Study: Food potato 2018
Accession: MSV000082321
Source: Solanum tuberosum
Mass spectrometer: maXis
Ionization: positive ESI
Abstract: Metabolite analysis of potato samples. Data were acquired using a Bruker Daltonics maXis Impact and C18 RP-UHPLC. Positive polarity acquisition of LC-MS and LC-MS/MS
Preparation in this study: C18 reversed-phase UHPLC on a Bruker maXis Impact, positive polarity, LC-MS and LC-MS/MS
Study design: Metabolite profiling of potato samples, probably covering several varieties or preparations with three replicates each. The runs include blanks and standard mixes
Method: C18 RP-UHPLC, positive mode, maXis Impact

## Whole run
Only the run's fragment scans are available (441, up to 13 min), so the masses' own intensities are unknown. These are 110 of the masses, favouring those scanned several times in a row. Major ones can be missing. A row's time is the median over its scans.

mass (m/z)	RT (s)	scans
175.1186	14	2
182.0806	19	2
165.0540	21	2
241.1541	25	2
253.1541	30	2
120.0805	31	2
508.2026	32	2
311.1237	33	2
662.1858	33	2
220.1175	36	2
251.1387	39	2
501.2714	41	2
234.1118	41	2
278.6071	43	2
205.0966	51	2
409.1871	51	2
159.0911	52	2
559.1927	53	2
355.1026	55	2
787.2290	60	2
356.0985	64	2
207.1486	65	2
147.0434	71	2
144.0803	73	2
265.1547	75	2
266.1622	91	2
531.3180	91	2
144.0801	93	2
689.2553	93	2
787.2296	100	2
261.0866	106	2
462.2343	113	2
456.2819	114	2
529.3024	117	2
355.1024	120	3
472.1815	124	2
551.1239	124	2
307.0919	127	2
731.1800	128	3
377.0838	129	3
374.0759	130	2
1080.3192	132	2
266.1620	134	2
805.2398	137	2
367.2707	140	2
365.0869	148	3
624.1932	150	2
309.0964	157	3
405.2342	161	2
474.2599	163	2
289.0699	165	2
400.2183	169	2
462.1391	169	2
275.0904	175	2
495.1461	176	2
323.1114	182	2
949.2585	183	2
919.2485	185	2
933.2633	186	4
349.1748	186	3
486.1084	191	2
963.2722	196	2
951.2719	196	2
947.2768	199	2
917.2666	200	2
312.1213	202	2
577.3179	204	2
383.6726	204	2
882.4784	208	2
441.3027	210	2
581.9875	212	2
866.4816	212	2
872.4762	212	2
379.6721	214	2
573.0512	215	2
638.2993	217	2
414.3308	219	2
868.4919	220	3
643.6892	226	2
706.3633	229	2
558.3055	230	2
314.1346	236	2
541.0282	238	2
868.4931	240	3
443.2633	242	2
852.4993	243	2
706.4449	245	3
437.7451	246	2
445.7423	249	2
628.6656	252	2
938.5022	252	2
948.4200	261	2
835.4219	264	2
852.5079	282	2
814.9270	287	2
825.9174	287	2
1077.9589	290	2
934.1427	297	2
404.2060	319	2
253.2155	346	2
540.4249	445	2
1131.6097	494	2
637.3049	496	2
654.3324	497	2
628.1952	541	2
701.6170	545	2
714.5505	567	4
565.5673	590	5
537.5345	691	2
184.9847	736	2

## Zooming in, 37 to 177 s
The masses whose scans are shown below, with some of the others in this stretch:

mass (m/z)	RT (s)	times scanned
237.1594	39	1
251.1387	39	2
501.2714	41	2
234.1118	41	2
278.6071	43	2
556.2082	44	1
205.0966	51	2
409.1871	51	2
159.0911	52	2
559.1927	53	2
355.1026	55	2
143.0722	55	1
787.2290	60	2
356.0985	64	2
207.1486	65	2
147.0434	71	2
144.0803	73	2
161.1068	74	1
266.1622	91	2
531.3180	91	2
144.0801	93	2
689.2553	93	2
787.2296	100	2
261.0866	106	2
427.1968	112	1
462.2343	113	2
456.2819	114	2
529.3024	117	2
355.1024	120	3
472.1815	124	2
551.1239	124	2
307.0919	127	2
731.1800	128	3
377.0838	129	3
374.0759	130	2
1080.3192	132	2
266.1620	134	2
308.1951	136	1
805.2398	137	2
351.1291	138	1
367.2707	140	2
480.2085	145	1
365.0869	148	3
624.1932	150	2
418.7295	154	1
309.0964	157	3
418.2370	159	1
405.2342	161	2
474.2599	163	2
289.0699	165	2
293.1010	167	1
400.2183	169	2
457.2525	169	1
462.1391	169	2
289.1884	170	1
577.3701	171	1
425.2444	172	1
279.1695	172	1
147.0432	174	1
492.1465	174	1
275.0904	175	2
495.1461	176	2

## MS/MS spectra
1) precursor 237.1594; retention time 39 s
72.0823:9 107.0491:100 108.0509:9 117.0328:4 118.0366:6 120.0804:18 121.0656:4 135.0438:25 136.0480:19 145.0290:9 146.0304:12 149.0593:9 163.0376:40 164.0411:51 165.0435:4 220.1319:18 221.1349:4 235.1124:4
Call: Neutral losses: NH3 to 220.1319. Tentatively N-(4-aminobutyl)-3-(4-hydroxyphenyl)propanimidic acid, NCCCCNC(=O)CCc1ccc(O)cc1 (C13H20N2O2, [M+H]+).
Ranked candidates for C13H20N2O2 [M+H]+:
N-(4-aminobutyl)-3-(4-hydroxyphenyl)propanimidic acid, NCCCCNC(=O)CCc1ccc(O)cc1 0.62
other 0.38

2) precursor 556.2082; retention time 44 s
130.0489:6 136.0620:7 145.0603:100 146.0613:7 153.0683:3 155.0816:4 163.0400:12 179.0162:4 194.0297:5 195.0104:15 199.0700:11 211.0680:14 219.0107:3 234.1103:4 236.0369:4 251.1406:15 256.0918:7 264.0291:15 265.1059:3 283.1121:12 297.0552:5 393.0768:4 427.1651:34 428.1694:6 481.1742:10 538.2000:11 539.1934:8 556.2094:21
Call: Neutral losses: H2O to 538.2000, C5H7NO3 to 427.1651. Ion C23H34N5O9S+, likely [M+H]+ of C23H33N5O9S; structure open. Likely class: Carboxylic acids and derivatives. A better scan would help confirm this.

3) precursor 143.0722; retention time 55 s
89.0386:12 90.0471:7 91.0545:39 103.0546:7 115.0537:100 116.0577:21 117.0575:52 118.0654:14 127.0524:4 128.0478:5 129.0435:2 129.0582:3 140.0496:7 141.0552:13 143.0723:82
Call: Fragments with one fitting formula: 115.0537 C9H7+, 103.0546 C8H7+, 91.0545 C7H7+, 89.0386 C7H5+. No formula scored well. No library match.

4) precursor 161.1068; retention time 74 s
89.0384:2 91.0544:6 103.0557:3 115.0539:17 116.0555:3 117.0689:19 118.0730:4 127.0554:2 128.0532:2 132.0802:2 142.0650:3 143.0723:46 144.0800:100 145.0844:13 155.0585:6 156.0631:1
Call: Neutral losses: NH3 to 144.0800. [M+H]+ of C10H12N2, probably Tryptamine, NCCc1c[nH]c2ccccc12. Likely class: Indoles and derivatives.
Ranked candidates for C10H12N2 [M+H]+:
Tryptamine, NCCc1c[nH]c2ccccc12 0.83
other 0.17

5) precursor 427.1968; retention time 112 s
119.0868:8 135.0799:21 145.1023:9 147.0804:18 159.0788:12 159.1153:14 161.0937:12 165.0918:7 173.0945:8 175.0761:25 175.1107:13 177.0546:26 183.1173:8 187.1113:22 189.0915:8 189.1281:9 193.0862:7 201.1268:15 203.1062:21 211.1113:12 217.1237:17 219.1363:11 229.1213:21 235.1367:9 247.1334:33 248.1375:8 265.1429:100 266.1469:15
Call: Neutral losses: C6H10O5 to 265.1429, C6H12O6 to 247.1334. Tentative composition C21H31O9+. A better scan would help confirm this.

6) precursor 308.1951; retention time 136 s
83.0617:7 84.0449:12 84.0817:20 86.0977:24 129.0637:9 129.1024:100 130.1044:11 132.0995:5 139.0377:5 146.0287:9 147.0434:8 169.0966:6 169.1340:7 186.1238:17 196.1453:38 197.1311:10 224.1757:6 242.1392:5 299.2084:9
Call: Fragments with one fitting formula: 169.1340 C9H17N2O+, 84.0817 C5H10N+, 84.0449 C4H6NO+. Candidate ion formulas, none certain: C16H26N3O3+ 0.46. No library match.

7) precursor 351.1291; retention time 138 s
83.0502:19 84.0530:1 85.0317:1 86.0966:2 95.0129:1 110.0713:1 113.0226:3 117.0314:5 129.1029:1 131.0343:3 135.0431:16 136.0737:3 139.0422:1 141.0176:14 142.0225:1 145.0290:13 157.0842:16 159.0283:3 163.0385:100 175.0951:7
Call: Tentative composition C18H20N2NaO4+. This ion alone may not settle the call.

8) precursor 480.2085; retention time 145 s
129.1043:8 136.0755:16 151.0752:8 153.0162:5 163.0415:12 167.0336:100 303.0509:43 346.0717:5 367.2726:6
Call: Ion C20H34NO12+, likely [M+NH4]+ of C20H30O12; structure open. A better scan would help confirm this.

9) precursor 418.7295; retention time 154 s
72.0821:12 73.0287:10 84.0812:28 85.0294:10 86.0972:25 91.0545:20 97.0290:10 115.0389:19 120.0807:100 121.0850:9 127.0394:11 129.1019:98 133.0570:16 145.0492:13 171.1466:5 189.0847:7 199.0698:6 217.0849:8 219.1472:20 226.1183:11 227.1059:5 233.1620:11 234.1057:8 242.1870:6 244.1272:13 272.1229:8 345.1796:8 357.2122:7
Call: Fragments with one fitting formula: 120.0807 C8H10N+, 115.0389 C5H7O3+, 91.0545 C7H7+, 86.0972 C5H12N+, 84.0812 C5H10N+. No formula scored well. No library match.

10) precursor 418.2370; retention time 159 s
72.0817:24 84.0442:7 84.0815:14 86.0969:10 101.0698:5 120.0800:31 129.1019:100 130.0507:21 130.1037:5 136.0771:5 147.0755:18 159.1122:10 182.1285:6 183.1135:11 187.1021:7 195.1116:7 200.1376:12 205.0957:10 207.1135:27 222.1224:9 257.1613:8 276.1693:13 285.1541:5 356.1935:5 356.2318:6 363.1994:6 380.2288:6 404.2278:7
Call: Fragments with one fitting formula: 147.0755 C5H11N2O3+, 86.0969 C5H12N+, 84.0815 C5H10N+, 84.0442 C4H6NO+, 72.0817 C4H10N+. No formula scored well. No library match.

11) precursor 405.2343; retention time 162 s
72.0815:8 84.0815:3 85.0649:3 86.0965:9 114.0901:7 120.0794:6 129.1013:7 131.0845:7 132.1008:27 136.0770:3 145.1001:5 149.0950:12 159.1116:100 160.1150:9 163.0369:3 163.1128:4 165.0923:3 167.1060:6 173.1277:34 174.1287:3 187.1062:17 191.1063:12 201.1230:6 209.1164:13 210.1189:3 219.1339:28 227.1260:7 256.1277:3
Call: Ion C17H33N4O7+, likely [M+H]+ of C17H32N4O7; structure open. Likely class: Polypeptides.
Ranked candidates for C17H32N4O7 [M+H]+:
CC(C)CC(NC(=O)C(CO)NC(=O)C(NC(=O)C(N)CO)C(C)C)C(=O)O (in silico) 0.16
CCC(C)C(NC(=O)C(CO)NC(=O)C(NC(=O)C(N)CO)C(C)C)C(=O)O (in silico) 0.06
other 0.78

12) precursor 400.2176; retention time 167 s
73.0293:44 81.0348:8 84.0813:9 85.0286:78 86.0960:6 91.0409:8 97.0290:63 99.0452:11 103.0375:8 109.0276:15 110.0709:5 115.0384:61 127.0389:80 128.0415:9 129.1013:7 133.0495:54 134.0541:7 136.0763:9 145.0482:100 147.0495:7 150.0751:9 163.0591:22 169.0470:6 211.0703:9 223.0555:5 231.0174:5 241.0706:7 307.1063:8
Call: Ion C16H34NO10+, likely [M+NH4]+ of C16H30O10; structure open. Likely class: Fatty Acyls.
Ranked candidates for C16H30O10 [M+NH4]+:
CC(C)CCOC1OC(COC2OCC(O)C(O)C2O)C(O)C(O)C1O 0.13
CCCCCOC1OC(COC2OCC(O)C(O)C2O)C(O)C(O)C1O (in silico) 0.07
other 0.80

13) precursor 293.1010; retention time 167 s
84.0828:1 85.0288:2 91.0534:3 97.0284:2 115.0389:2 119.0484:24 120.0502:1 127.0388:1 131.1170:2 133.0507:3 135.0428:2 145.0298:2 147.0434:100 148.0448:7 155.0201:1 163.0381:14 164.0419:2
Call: Ion formula C15H17O6+; adduct and structure open. Likely class: Cinnamic acids and derivatives.

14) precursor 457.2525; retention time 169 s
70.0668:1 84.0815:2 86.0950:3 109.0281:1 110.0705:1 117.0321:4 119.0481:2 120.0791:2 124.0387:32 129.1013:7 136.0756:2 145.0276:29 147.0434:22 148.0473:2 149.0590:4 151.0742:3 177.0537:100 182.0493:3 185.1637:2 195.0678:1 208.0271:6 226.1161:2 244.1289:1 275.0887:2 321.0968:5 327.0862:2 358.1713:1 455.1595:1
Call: Candidate ion formulas, none certain: C22H37N2O8+ 0.14. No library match.

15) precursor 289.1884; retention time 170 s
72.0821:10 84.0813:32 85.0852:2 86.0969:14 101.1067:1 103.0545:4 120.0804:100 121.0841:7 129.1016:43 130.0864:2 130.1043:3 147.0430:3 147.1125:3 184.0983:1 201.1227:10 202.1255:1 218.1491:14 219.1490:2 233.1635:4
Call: Fragments with one fitting formula: 120.0804 C8H10N+, 86.0969 C5H12N+, 84.0813 C5H10N+. Candidate ion formulas, none certain: C17H25N2O2+ 0.22. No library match.

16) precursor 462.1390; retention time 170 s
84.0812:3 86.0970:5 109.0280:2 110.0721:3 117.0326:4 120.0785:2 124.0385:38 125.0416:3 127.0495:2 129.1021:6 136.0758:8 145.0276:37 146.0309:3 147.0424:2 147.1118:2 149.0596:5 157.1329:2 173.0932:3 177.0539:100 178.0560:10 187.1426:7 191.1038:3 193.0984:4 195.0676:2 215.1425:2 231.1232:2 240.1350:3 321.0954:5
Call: Ion C22H24NO10+, likely [M+H]+ of C22H23NO10; structure open. Likely class: Cinnamic acids and derivatives.
Ranked candidates for C22H23NO10 [M+H]+:
COc1cc(C=CC(=O)OCC2OC(OC(=O)c3cccnc3)C(O)C(O)C2O)ccc1O (in silico) 0.10
COc1cc(C=CC(=O)OCC2OC([n+]3cccc(C(=O)[O-])c3)C(O)C(O)C2O)ccc1O (in silico) 0.06
other 0.84

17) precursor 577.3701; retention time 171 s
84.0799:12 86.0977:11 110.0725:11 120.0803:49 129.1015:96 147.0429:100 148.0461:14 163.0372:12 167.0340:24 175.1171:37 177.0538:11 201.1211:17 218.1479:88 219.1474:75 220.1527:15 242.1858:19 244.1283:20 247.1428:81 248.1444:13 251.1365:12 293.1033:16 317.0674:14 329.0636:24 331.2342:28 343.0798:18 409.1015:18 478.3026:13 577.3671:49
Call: Tentative composition C29H49N6O6+.

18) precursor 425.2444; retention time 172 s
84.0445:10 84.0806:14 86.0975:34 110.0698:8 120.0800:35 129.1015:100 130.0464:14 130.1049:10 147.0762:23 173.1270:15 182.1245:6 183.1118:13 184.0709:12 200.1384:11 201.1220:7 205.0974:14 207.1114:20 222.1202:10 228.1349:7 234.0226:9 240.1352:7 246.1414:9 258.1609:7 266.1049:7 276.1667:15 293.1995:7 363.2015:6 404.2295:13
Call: Fragments with one fitting formula: 84.0806 C5H10N+, 84.0445 C4H6NO+. No formula scored well. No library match.

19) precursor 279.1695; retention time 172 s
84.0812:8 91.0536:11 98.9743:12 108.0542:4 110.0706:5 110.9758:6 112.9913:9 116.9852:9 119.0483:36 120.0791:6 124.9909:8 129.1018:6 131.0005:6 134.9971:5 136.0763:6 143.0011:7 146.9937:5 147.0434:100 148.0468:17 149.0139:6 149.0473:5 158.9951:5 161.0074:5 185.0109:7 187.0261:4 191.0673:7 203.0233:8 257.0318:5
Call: Ion formula C15H23N2O3+; adduct and structure open.
Ranked candidates for C15H22N2O3 [M+H]+:
NCCCCNCCOC(=O)C=Cc1ccc(O)cc1 (in silico) 0.11
other 0.89

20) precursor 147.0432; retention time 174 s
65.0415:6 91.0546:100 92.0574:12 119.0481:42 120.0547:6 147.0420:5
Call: Ion formula C9H7O2+; adduct and structure open. May be an in-source fragment.

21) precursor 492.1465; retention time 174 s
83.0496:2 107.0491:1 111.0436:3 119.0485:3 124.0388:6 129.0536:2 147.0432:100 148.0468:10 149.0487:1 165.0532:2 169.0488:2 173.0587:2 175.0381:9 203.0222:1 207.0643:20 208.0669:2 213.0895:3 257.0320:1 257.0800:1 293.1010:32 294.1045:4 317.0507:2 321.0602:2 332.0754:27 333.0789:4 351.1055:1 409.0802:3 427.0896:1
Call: Ion C23H26NO11+, likely [M+H]+ of C23H25NO11; structure open. A better scan would help confirm this.
Ranked candidates for C23H25NO11 [M+H]+:
COc1cc(C=CC(=O)OCC2OC(OC(=O)c3cccnc3)C(O)C(O)C2O)cc(OC)c1O (in silico) 0.17
other 0.83

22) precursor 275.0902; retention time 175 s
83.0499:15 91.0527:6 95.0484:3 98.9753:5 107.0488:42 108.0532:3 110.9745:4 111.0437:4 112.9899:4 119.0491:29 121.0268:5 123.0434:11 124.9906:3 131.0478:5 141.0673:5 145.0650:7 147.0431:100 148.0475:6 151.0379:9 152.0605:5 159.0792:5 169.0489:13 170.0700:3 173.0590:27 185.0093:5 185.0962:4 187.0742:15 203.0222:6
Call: Ion formula C15H15O5+; adduct and structure open.

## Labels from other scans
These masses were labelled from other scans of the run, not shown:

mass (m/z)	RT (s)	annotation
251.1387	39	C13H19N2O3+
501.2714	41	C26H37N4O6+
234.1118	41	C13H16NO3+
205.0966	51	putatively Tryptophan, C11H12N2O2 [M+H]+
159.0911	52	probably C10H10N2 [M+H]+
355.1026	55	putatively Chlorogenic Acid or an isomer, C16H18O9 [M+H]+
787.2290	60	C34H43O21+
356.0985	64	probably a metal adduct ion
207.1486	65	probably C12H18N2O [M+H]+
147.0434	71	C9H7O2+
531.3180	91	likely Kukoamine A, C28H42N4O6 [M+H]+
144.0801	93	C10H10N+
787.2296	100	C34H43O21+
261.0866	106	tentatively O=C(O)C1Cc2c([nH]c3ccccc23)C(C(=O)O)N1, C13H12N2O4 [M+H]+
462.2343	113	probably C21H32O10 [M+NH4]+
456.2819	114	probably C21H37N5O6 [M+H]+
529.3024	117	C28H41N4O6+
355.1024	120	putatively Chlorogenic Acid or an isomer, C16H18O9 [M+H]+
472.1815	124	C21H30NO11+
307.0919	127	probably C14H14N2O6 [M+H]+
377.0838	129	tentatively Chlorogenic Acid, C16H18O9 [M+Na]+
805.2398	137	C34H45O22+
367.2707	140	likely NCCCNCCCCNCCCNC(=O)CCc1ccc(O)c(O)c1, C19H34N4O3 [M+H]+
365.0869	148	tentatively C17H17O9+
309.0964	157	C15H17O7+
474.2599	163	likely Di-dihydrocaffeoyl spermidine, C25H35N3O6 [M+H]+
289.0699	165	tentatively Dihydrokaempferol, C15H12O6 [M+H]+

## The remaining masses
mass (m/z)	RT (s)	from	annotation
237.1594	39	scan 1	tentatively N-(4-aminobutyl)-3-(4-hydroxyphenyl)propanimidic acid, C13H20N2O2 [M+H]+
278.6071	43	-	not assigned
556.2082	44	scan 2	probably C23H33N5O9S [M+H]+
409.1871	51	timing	probably [2M+H]+ of the molecule that gives 205.0966 (putatively Tryptophan)
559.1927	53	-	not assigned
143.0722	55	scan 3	not assigned
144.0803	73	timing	probably [M+H-NH3]+ of the molecule that gives 161.1068 (likely Tryptamine)
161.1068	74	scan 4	likely Tryptamine, C10H12N2 [M+H]+
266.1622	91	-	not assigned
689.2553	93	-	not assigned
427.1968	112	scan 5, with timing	probably [M+H-H2O]+ of the molecule that gives 462.2343 (C21H32O10)
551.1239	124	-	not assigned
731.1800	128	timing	probably [2M+Na]+ of the molecule that gives 377.0838 (tentatively Chlorogenic Acid)
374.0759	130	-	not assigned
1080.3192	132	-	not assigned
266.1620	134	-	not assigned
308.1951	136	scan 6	not assigned
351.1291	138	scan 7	tentatively C18H20N2NaO4+
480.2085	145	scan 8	probably C20H30O12 [M+NH4]+
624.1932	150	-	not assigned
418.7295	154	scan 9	not assigned
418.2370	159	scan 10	not assigned
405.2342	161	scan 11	probably C17H32N4O7 [M+H]+
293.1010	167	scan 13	C15H17O6+
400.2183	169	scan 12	probably C16H30O10 [M+NH4]+
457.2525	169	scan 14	not assigned
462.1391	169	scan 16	probably C22H23NO10 [M+H]+
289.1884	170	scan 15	not assigned
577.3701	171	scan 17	tentatively C29H49N6O6+
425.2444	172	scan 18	not assigned
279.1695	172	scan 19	C15H23N2O3+
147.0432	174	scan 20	C9H7O2+
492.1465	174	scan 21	probably C23H25NO11 [M+H]+
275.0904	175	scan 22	C15H15O5+
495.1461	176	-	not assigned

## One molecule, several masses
- At 51 s, 2 masses probably come from one molecule, putatively Tryptophan (C11H12N2O2): 205.0966 [M+H]+ and 409.1871 [2M+H]+.
- At 74 s, 2 masses probably come from one molecule, likely Tryptamine (C10H12N2): 161.1068 [M+H]+ and 144.0803 [M+H-NH3]+.
- At 113 s, 2 masses probably come from one molecule, C21H32O10: 462.2343 [M+NH4]+ and 427.1968 [M+H-H2O]+.
- At 129 s, 2 masses probably come from one molecule, tentatively Chlorogenic Acid (C16H18O9): 377.0838 [M+Na]+ and 731.1800 [2M+Na]+.